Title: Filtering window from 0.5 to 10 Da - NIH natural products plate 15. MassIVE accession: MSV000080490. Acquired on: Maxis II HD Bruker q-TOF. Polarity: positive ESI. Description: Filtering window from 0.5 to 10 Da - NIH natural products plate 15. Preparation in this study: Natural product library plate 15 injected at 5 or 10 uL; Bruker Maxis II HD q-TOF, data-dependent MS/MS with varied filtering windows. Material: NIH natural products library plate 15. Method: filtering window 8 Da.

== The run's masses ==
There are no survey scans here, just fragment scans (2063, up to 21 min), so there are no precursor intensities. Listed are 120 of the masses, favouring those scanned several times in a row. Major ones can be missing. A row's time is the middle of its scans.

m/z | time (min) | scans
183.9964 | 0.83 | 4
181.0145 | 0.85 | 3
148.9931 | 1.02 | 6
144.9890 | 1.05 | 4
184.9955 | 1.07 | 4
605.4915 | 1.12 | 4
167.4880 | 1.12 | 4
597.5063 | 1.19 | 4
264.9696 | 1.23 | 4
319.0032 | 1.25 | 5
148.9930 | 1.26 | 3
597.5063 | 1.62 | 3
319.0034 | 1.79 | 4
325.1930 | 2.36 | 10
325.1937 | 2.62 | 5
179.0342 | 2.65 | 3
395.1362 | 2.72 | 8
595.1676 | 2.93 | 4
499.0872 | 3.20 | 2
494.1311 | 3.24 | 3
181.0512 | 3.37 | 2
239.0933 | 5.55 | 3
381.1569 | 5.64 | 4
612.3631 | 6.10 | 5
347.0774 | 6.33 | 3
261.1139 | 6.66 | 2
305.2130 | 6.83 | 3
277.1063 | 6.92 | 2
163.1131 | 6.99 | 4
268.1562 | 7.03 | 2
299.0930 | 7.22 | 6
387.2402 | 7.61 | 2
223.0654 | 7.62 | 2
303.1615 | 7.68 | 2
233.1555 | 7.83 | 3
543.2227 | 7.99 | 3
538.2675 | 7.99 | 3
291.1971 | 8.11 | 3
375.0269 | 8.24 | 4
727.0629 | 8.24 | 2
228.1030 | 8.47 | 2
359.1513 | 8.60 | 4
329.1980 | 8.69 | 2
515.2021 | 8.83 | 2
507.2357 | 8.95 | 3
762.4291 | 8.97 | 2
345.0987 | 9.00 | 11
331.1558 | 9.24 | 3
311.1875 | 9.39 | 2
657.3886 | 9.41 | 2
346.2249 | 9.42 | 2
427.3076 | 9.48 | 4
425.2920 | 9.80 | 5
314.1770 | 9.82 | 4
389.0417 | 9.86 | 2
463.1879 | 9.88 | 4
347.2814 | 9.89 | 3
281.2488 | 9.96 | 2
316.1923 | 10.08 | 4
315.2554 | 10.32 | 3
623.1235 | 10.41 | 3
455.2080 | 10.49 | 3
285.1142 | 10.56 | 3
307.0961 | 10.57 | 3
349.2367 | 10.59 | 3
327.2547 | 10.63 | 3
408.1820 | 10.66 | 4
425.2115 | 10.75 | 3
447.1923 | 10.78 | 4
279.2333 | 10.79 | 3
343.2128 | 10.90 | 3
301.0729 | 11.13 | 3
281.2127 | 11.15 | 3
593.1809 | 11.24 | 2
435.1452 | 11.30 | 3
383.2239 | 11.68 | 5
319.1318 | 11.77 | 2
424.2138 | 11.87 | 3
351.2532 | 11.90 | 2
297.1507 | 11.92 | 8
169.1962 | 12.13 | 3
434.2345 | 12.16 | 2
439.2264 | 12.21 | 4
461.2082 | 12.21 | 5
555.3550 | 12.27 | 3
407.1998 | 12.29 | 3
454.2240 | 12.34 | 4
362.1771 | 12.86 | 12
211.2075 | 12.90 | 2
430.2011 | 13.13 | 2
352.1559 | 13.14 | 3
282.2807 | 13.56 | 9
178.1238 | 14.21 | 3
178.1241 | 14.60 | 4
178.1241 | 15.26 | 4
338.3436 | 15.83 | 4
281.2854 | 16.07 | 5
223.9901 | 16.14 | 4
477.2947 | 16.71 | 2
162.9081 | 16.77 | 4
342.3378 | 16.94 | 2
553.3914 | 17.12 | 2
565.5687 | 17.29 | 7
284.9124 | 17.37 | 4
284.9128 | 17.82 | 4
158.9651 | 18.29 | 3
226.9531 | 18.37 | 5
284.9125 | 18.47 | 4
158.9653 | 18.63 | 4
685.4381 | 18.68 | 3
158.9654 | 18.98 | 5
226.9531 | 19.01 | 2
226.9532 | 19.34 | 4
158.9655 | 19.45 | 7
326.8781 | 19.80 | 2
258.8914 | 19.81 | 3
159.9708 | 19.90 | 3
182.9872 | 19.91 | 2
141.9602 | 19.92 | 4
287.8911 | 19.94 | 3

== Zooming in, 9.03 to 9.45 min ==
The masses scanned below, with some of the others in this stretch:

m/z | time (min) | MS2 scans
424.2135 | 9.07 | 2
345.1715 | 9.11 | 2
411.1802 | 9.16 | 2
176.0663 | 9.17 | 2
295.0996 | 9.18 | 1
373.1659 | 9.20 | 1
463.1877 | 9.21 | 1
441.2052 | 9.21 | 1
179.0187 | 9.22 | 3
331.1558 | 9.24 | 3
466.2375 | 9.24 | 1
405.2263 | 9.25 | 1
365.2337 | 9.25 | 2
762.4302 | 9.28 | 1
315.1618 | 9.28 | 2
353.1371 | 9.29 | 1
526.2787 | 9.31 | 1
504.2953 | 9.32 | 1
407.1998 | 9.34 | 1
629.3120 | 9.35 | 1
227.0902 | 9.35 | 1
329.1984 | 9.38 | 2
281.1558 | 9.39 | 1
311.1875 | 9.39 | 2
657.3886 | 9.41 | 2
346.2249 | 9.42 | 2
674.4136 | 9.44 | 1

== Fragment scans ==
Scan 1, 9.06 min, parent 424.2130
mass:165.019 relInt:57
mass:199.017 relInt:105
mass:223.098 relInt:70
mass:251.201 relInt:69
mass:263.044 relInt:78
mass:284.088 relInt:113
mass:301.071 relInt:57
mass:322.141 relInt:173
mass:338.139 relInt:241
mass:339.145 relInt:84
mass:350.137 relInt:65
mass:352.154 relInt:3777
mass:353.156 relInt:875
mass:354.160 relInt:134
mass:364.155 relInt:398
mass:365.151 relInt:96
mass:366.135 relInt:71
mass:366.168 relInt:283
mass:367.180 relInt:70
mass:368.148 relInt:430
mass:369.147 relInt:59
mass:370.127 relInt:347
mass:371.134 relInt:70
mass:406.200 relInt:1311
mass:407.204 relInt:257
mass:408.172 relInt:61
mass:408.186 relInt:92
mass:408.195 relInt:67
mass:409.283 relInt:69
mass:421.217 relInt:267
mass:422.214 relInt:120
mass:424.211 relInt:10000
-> Ion formula C25H30NO5+; adduct and structure open. Confidence 0.92.
Assigned peaks:
- 424.211: precursor
- 406.200: C25H28NO4+
- 368.148: C21H22NO5+
- 364.155: C22H22NO4+
- 352.154: C21H22NO4+
- 338.139: C20H20NO4+

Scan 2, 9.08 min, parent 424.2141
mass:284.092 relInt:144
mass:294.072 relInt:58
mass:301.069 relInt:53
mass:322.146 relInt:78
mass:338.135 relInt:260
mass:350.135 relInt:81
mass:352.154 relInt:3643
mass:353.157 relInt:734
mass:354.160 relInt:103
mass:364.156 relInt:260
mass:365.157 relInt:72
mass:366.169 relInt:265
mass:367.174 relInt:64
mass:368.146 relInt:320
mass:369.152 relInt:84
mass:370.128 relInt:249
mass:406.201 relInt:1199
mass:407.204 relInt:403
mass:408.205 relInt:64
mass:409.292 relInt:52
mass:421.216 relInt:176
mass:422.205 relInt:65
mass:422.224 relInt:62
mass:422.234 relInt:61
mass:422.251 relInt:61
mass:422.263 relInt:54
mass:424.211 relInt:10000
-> C25H30NO5+; most likely C25H29NO5 as [M+H]+. No structure assigned. Confidence 0.82.
Assigned peaks:
- 424.211: precursor
- 406.201: C25H28NO4+
- 366.169: C22H24NO4+
- 364.156: C22H22NO4+
- 352.154: C21H22NO4+

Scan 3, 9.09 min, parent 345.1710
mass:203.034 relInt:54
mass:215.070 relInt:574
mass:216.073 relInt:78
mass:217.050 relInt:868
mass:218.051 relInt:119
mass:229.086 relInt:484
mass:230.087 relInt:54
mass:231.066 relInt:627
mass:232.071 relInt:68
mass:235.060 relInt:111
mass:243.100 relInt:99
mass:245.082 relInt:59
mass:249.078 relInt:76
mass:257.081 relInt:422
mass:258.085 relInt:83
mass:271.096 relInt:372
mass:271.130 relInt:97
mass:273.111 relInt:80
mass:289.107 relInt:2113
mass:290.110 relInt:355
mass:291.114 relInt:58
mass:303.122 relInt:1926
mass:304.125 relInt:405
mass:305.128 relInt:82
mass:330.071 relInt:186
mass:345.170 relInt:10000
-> C20H25O5+; most likely C20H24O5 as [M+H]+. No structure assigned. Confidence 0.99. Class: Coumarins and derivatives.
Assigned peaks:
- 345.170: precursor
- 303.122: C17H19O5+
- 289.107: C16H17O5+
- 271.096: C16H15O4+
- 257.081: C15H13O4+
- 235.060: C12H11O5+
- 231.066: C13H11O4+
- 229.086: C14H13O3+
- 217.050: C12H9O4+
- 215.070: C13H11O3+

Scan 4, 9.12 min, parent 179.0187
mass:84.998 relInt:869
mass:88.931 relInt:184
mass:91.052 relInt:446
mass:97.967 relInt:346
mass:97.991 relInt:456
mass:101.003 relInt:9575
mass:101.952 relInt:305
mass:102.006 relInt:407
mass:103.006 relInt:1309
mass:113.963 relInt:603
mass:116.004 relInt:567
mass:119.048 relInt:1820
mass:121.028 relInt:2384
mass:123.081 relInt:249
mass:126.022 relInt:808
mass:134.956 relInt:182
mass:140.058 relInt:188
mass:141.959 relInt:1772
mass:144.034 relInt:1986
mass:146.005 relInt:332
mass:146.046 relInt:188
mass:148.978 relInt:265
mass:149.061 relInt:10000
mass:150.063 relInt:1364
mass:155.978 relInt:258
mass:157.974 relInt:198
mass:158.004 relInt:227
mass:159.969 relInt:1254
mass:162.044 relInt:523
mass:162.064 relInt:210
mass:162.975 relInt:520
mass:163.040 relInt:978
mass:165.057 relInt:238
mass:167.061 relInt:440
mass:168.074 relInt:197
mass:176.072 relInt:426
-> Ion formula C4H12NaO2S2+; adduct and structure open. This scan alone may not settle the call. Some main peaks are unassigned, so the spectrum may be mixed.

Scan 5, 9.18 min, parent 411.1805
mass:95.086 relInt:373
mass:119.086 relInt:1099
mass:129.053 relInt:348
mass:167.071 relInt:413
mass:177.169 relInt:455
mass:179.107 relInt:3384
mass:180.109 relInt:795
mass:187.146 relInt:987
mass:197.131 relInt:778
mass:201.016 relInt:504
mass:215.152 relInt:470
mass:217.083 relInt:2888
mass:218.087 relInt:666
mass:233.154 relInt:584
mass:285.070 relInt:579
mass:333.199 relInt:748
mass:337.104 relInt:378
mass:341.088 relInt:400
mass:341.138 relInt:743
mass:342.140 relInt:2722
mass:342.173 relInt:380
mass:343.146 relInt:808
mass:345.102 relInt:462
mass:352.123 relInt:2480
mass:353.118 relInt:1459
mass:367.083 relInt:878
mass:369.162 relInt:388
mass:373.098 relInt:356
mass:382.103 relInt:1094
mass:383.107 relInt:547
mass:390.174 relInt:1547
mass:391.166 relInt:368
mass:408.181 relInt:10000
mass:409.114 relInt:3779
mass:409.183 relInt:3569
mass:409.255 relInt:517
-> Ion formula probably C22H28NaO6+. Some main peaks are unassigned, so the spectrum may be mixed.

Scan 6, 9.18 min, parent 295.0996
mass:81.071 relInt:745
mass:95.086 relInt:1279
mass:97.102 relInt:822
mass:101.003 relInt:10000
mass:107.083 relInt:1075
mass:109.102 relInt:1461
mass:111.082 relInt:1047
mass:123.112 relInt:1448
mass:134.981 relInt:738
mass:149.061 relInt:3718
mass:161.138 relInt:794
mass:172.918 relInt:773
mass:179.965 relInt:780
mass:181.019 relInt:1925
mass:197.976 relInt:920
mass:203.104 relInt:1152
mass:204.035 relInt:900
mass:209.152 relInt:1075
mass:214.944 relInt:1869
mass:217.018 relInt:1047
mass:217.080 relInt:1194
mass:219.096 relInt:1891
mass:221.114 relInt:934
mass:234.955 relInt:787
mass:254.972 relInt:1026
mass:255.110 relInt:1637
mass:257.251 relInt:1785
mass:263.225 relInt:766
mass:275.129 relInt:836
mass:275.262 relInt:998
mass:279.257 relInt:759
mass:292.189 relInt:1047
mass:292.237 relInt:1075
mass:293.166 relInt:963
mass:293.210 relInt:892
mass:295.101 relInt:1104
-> Fragments with one fitting formula: 109.102 C8H13+, 97.102 C7H13+, 95.086 C7H11+.

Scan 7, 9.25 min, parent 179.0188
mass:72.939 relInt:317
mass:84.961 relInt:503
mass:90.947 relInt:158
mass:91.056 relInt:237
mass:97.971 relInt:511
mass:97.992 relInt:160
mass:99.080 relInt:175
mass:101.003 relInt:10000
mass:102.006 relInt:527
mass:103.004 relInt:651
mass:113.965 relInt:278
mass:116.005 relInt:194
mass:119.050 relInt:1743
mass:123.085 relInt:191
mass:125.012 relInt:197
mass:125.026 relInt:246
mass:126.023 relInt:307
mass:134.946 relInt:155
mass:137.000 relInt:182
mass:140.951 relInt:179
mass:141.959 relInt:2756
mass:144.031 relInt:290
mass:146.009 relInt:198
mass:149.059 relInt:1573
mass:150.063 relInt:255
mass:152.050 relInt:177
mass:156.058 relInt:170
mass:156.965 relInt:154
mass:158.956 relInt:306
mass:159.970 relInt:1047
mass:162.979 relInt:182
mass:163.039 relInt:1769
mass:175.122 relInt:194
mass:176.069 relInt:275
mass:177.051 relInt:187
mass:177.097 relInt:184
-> Ion formula probably C4H12NaO2S2+. This scan alone may not settle the call. Confidence 0.82.
Assigned peaks:
- 101.003: C2H6NaOS+

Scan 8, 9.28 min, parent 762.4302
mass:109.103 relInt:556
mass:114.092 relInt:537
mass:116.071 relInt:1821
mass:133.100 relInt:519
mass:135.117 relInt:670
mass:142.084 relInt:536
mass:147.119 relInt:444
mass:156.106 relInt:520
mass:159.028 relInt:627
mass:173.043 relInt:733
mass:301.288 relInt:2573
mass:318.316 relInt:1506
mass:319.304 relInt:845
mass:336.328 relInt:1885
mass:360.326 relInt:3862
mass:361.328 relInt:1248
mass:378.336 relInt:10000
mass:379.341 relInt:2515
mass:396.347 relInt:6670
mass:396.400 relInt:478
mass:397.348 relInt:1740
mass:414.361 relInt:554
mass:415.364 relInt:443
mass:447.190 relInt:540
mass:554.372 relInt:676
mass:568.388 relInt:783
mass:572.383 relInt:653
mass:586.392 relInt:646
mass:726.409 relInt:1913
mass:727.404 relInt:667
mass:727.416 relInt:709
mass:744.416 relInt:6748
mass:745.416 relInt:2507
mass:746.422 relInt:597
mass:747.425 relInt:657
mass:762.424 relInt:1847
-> Precursor loses H2O to 744.416, 2 H2O to 726.409. Fragments with one fitting formula: 135.117 C10H15+, 116.071 C5H10NO2+.

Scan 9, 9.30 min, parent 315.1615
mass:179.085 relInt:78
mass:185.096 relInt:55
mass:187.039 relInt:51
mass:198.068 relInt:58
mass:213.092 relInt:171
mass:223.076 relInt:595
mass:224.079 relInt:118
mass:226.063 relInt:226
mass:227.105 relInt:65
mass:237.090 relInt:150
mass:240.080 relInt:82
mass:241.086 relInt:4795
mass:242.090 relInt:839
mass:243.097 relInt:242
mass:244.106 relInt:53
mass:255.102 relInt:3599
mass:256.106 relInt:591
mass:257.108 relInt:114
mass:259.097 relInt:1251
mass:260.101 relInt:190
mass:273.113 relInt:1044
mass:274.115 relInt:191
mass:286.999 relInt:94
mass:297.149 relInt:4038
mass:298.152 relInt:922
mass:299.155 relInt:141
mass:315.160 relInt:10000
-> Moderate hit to 6-(1,1-dimethylallyl)-2-(1-hydroxy-1-methylethyl)-2,3-dihydro-7h-furo[3,2-g]chromen-7-one, C=CC(C)(C)c1cc2cc3c(cc2oc1=O)OC(C(C)(C)O)C3; C19H22O4 as [M+H]+. The formula is firmer than the structure.
Assigned peaks:
- 315.160: precursor
- 273.113: C16H17O4+
- 259.097: C15H15O4+
- 255.102: C16H15O3+
- 241.086: C15H13O3+
- 237.090: C16H13O2+
- 213.092: C14H13O2+
- 187.039: C11H7O3+
- 185.096: C13H13O+
- 179.085: C14H11+

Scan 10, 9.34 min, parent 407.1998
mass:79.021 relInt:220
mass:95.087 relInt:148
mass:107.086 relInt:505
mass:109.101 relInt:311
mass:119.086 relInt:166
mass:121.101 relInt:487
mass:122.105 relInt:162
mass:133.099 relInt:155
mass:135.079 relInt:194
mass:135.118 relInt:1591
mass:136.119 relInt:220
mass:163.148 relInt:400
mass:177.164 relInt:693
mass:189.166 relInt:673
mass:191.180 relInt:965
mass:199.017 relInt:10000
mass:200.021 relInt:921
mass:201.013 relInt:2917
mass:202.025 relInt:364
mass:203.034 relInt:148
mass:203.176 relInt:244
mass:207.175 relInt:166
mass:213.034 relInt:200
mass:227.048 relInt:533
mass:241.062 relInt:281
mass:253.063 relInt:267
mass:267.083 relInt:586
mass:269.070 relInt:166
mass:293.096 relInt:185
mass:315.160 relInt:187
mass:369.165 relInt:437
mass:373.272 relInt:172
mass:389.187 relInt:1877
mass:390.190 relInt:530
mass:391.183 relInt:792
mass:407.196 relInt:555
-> Tentatively Ilicicolin C, CC(=CCc1c(O)c(Cl)c(C)c(C=O)c1O)CCC1(C)C(C)CCC(=O)C1C or a related isomer (C23H31ClO4, [M+H]+). Confidence 0.65. Class: Prenol lipids.
Assigned peaks:
- 407.196: precursor
- 389.187: C23H30ClO3+
- 227.048: C11H12ClO3+
- 199.017: C9H8ClO3+
- 191.180: C14H23+
- 177.164: C13H21+
- 135.118: C10H15+
- 121.101: C9H13+
- 107.086: C8H11+
Candidates, with the chance of each:
- Ilicicolin C, CC(=CCc1c(O)c(Cl)c(C)c(C=O)c1O)CCC1(C)C(C)CCC(=O)C1C as [M+H]+ (0.12)
- LL-Z1272alpha epoxide, CC(=CCc1c(O)c(Cl)c(C)c(C=O)c1O)CCC=C(C)CCC1OC1(C)C as [M+H]+ (0.12)
- C=C1CCC(O)C(C)(C)C1CCC(C)=CCc1c(O)c(Cl)c(C)c(C=O)c1O as [M+H]+ (0.09)
- C=C(C)C(O)CCC(C)=CCCC(C)=CCc1c(O)c(Cl)c(C)c(C=O)c1O as [M+H]+ (0.04)
- Chlorocylindrocarpol, CC(=CCc1c(O)c(Cl)c(C)c(C=O)c1O)CCC=C(C)CCC(O)C(C)(C)O as [M+H-H2O]+ (0.04)
- something else (0.59)

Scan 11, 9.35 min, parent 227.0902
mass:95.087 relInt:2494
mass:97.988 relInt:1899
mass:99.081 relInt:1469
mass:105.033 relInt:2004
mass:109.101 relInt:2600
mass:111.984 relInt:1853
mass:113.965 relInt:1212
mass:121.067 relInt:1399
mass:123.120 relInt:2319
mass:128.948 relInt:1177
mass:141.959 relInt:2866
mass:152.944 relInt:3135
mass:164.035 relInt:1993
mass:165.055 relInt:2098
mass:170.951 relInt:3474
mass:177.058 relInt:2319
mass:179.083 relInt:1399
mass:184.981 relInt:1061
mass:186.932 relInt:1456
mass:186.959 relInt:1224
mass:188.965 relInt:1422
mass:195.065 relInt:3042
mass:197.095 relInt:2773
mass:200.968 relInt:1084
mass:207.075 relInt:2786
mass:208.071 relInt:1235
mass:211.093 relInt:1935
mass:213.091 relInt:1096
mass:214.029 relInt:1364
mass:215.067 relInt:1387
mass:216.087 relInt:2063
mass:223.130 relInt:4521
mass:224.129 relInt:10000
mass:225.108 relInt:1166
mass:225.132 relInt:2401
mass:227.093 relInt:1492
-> Ion formula probably C9H16NaO5+. This spectrum alone may not be enough to confirm it. Some main peaks are unassigned, so the spectrum may be mixed.

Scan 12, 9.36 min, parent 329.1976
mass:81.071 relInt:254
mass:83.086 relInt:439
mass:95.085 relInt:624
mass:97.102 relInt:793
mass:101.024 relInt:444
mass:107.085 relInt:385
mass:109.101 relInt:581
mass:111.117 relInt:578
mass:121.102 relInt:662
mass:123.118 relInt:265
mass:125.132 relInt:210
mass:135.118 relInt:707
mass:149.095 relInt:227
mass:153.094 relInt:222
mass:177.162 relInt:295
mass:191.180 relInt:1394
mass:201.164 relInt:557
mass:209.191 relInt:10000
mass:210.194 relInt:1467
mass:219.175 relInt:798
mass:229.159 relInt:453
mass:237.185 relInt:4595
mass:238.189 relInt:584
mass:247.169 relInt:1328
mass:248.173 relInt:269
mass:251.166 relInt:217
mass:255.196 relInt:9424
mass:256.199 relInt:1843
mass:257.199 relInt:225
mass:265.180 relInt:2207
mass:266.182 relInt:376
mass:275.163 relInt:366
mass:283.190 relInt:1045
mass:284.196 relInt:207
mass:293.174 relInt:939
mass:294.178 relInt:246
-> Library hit: 2-[(1S)-1-carboxyundecyl]-5-oxotetrahydrofuran-2-carboxylic acid; C17H28O6; [M+H]+; CCCCCCCCCCC(C(=O)O)C1(C(=O)O)CCC(=O)O1. Chain, branch and double-bond positions are not determined.
Assigned peaks:
- 293.174: C17H25O4+
- 283.190: C16H27O4+
- 265.180: C16H25O3+
- 255.196: C15H27O3+
- 247.169: C16H23O2+
- 237.185: C15H25O2+
- 219.175: C15H23O+
- 209.191: C14H25O+
- 201.164: C15H21+
- 191.180: C14H23+
- 121.102: C9H13+
- 111.117: C8H15+
- 109.101: C8H13+
- 107.085: C8H11+
- 101.024: C4H5O3+
- 95.085: C7H11+
- 83.086: C6H11+
- 81.071: C6H9+

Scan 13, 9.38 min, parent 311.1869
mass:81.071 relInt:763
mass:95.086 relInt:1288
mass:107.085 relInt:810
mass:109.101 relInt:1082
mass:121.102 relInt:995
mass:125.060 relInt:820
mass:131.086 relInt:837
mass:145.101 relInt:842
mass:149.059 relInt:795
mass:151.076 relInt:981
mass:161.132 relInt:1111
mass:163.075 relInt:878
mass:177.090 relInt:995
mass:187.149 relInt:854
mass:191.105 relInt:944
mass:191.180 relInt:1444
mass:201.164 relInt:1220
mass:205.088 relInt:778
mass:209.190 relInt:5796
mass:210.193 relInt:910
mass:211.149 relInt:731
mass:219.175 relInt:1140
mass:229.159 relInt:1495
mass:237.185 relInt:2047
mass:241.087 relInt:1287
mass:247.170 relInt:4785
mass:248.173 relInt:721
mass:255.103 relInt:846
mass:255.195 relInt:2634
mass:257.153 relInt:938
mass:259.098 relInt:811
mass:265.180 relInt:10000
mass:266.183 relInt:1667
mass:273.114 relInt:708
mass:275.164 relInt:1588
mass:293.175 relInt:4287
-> Elutes with scan 12, and together they fit one molecule, C17H28O6, as [M+H]+ there and [M+H-H2O]+ here. The ion is then C17H27O5+.
Assigned peaks:
- 293.175: C17H25O4+
- 275.164: C17H23O3+
- 265.180: C16H25O3+
- 257.153: C17H21O2+
- 255.195: C15H27O3+
- 247.170: C16H23O2+
- 237.185: C15H25O2+
- 229.159: C16H21O+
- 219.175: C15H23O+
- 211.149: C16H19+
- 209.190: C14H25O+
- 201.164: C15H21+
- 191.180: C14H23+
- 187.149: C14H19+
- 177.090: C11H13O2+
- 163.075: C10H11O2+
- 161.132: C12H17+
- 151.076: C9H11O2+
- 149.059: C9H9O2+
- 145.101: C11H13+
- 131.086: C10H11+
- 125.060: C7H9O2+
- 121.102: C9H13+
- 109.101: C8H13+
- 107.085: C8H11+
- 95.086: C7H11+
- 81.071: C6H9+

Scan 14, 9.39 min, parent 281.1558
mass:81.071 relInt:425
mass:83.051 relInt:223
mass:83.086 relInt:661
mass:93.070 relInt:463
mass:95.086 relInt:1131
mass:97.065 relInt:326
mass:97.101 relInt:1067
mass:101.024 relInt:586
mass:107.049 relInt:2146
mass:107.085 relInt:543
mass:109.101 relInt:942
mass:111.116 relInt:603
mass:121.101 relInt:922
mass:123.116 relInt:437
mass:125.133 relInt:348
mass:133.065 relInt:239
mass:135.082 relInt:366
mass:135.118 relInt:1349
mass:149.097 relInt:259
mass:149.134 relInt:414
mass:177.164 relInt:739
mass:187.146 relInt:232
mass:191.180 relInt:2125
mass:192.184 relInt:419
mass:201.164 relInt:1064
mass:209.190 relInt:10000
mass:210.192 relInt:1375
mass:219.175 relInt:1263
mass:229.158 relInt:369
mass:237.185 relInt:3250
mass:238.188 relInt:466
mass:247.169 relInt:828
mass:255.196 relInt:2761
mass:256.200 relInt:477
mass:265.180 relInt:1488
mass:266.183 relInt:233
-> Fragments with one fitting formula: 135.118 C10H15+, 121.101 C9H13+, 109.101 C8H13+, 107.085 C8H11+, 97.101 C7H13+, 95.086 C7H11+, 83.086 C6H11+.

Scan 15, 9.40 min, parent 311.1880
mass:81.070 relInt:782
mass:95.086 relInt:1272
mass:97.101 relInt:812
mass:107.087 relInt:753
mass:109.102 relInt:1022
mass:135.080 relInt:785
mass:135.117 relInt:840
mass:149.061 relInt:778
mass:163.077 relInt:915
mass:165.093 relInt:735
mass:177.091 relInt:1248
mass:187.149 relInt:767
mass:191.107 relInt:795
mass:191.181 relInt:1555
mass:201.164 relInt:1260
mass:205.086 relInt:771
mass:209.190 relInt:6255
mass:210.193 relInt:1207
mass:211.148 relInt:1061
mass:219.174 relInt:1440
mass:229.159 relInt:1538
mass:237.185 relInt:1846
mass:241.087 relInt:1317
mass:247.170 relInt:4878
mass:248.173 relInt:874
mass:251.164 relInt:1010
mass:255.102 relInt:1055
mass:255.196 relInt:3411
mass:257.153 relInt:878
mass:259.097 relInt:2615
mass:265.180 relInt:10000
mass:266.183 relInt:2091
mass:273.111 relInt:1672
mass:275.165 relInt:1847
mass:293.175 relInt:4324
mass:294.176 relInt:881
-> Appears at about the same time as scan 12, and the two masses fit one molecule, C17H28O6, as [M+H]+ there and [M+H-H2O]+ here. Without that clue: Tentatively CCCCCCCCCCC(C(=O)O)C1(C(=O)O)CCC(=O)O1 or a related isomer (C17H28O6, [M+H-H2O]+). Confidence 0.65.
Assigned peaks:
- 293.175: C17H25O4+
- 275.165: C17H23O3+
- 265.180: C16H25O3+
- 257.153: C17H21O2+
- 255.196: C15H27O3+
- 251.164: C15H23O3+
- 247.170: C16H23O2+
- 237.185: C15H25O2+
- 229.159: C16H21O+
- 219.174: C15H23O+
- 211.148: C16H19+
- 209.190: C14H25O+
- 201.164: C15H21+
- 191.181: C14H23+
- 191.107: C12H15O2+
- 187.149: C14H19+
- 177.091: C11H13O2+
- 135.117: C10H15+
- 135.080: C9H11O+
- 109.102: C8H13+
- 107.087: C8H11+
- 97.101: C7H13+
- 95.086: C7H11+
- 81.070: C6H9+
Candidates, with the chance of each:
- CCCCCCCCCCC(C(=O)O)C1(C(=O)O)CCC(=O)O1 as [M+H-H2O]+ (0.33)
- 5-(2,5-dioxofuran-3-yl)-4-methyldodecanoic acid, CCCCCCCC(C1=CC(=O)OC1=O)C(C)CCC(=O)O as [M+H]+ (0.04)
- something else (0.63)

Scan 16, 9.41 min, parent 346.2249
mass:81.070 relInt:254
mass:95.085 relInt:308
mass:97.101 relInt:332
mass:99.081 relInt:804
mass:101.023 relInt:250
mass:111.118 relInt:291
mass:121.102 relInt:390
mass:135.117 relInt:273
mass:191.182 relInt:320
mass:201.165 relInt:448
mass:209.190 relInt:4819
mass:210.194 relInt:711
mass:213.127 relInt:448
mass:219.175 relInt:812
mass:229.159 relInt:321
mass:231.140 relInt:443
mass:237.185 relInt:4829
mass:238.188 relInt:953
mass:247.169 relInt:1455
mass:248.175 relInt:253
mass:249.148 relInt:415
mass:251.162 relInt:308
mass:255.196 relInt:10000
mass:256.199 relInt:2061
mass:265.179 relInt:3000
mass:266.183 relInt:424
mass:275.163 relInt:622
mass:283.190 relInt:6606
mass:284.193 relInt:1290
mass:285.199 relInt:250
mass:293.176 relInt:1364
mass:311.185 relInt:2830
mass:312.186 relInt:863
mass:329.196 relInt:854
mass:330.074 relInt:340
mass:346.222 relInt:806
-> Appears at about the same time as scan 12, and together they fit one molecule, C17H28O6, as [M+H]+ there and [M+NH4]+ here. Formula C17H28O6, ion [M+NH4]+. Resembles 2-[(1S)-1-carboxyundecyl]-5-oxotetrahydrofuran-2-carboxylic acid (CCCCCCCCCCC(C(=O)O)C1(C(=O)O)CCC(=O)O1) but not peak for peak; possibly an isomer. The spectrum does not place double bonds or branches.
Assigned peaks:
- 346.222: precursor
- 311.185: C17H27O5+
- 293.176: C17H25O4+
- 283.190: C16H27O4+
- 265.179: C16H25O3+
- 255.196: C15H27O3+
- 247.169: C16H23O2+
- 237.185: C15H25O2+
- 209.190: C14H25O+
- 201.165: C15H21+

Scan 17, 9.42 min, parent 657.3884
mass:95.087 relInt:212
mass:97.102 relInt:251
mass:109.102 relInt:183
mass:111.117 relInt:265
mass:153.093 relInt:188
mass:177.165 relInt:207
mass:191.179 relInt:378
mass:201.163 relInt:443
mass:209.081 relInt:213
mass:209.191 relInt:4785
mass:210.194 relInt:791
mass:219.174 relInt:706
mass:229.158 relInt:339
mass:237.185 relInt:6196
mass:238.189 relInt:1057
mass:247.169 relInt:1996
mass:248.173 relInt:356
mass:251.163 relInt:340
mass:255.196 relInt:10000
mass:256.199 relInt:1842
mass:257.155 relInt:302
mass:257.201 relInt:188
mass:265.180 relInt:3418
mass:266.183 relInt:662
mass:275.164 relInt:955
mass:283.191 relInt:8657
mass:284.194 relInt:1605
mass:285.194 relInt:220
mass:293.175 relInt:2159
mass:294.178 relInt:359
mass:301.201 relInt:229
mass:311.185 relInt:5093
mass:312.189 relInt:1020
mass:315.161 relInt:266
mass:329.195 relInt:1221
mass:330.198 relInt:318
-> Elutes with scan 12, and together they fit one molecule, C17H28O6, as [M+H]+ there and [2M+H]+ here. That would make the ion C34H57O12+.
Assigned peaks:
- 329.195: C17H29O6+
- 311.185: C17H27O5+
- 293.175: C17H25O4+
- 283.191: C16H27O4+
- 275.164: C17H23O3+
- 265.180: C16H25O3+
- 255.196: C15H27O3+
- 247.169: C16H23O2+
- 237.185: C15H25O2+
- 219.174: C15H23O+
- 209.191: C14H25O+
- 201.163: C15H21+

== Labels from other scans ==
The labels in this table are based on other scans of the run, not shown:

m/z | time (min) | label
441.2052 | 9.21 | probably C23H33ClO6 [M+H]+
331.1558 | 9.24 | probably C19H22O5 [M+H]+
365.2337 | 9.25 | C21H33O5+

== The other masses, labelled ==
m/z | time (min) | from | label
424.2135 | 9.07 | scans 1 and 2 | probably C25H29NO5 [M+H]+
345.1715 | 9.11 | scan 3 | probably C20H24O5 [M+H]+
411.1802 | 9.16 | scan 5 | tentatively C22H28NaO6+ (the spectrum may be mixed)
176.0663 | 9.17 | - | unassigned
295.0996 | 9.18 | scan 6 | unassigned
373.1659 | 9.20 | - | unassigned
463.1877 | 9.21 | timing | probably [M+Na]+ of the molecule that gives 441.2052 (C23H33ClO6)
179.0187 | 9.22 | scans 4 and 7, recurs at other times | probably C4H12NaO2S2+ (the spectrum may be mixed) (perhaps background, or a peak's tail)
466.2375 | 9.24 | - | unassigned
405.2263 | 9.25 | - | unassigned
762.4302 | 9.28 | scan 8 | unassigned
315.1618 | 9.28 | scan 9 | tentatively 6-(1,1-dimethylallyl)-2-(1-hydroxy-1-methylethyl)-2,3-dihydro-7h-furo[3,2-g]chromen-7-one or an isomer, C19H22O4 [M+H]+
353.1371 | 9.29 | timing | probably [M+Na]+ of the molecule that gives 331.1558 (C19H22O5)
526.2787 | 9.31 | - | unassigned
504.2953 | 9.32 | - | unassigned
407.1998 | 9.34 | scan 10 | tentatively Ilicicolin C or an isomer, C23H31ClO4 [M+H]+
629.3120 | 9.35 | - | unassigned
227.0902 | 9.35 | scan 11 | tentatively C9H16NaO5+ (the spectrum may be mixed)
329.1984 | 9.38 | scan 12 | putatively 2-[(1S)-1-carboxyundecyl]-5-oxotetrahydrofuran-2-carboxylic acid or an isomer, C17H28O6 [M+H]+
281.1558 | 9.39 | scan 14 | unassigned
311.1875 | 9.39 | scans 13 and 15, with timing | tentatively CCCCCCCCCCC(C(=O)O)C1(C(=O)O)CCC(=O)O1 or an isomer, C17H28O6 [M+H-H2O]+, though it may just be [M+H-H2O]+ of the molecule that gives 329.1984 (C17H28O6)
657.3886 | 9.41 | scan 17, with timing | probably [2M+H]+ of the molecule that gives 329.1984 (C17H28O6)
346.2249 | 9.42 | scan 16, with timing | probably [M+NH4]+ of the molecule that gives 329.1984 (C17H28O6)
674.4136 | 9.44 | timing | probably [2M+NH4]+ of the molecule that gives 329.1984 (C17H28O6)

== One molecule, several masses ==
- At 9.21 min, 2 masses probably come from one molecule, C23H33ClO6: 441.2052 [M+H]+ and 463.1877 [M+Na]+.
- At 9.24 min, 2 masses probably come from one molecule, C19H22O5: 331.1558 [M+H]+ and 353.1371 [M+Na]+.
- At 9.38 min, 4 masses probably come from one molecule, putatively 2-[(1S)-1-carboxyundecyl]-5-oxotetrahydrofuran-2-carboxylic acid or an isomer (C17H28O6): 329.1984 [M+H]+, 346.2249 [M+NH4]+, 657.3886 [2M+H]+ and 674.4136 [2M+NH4]+.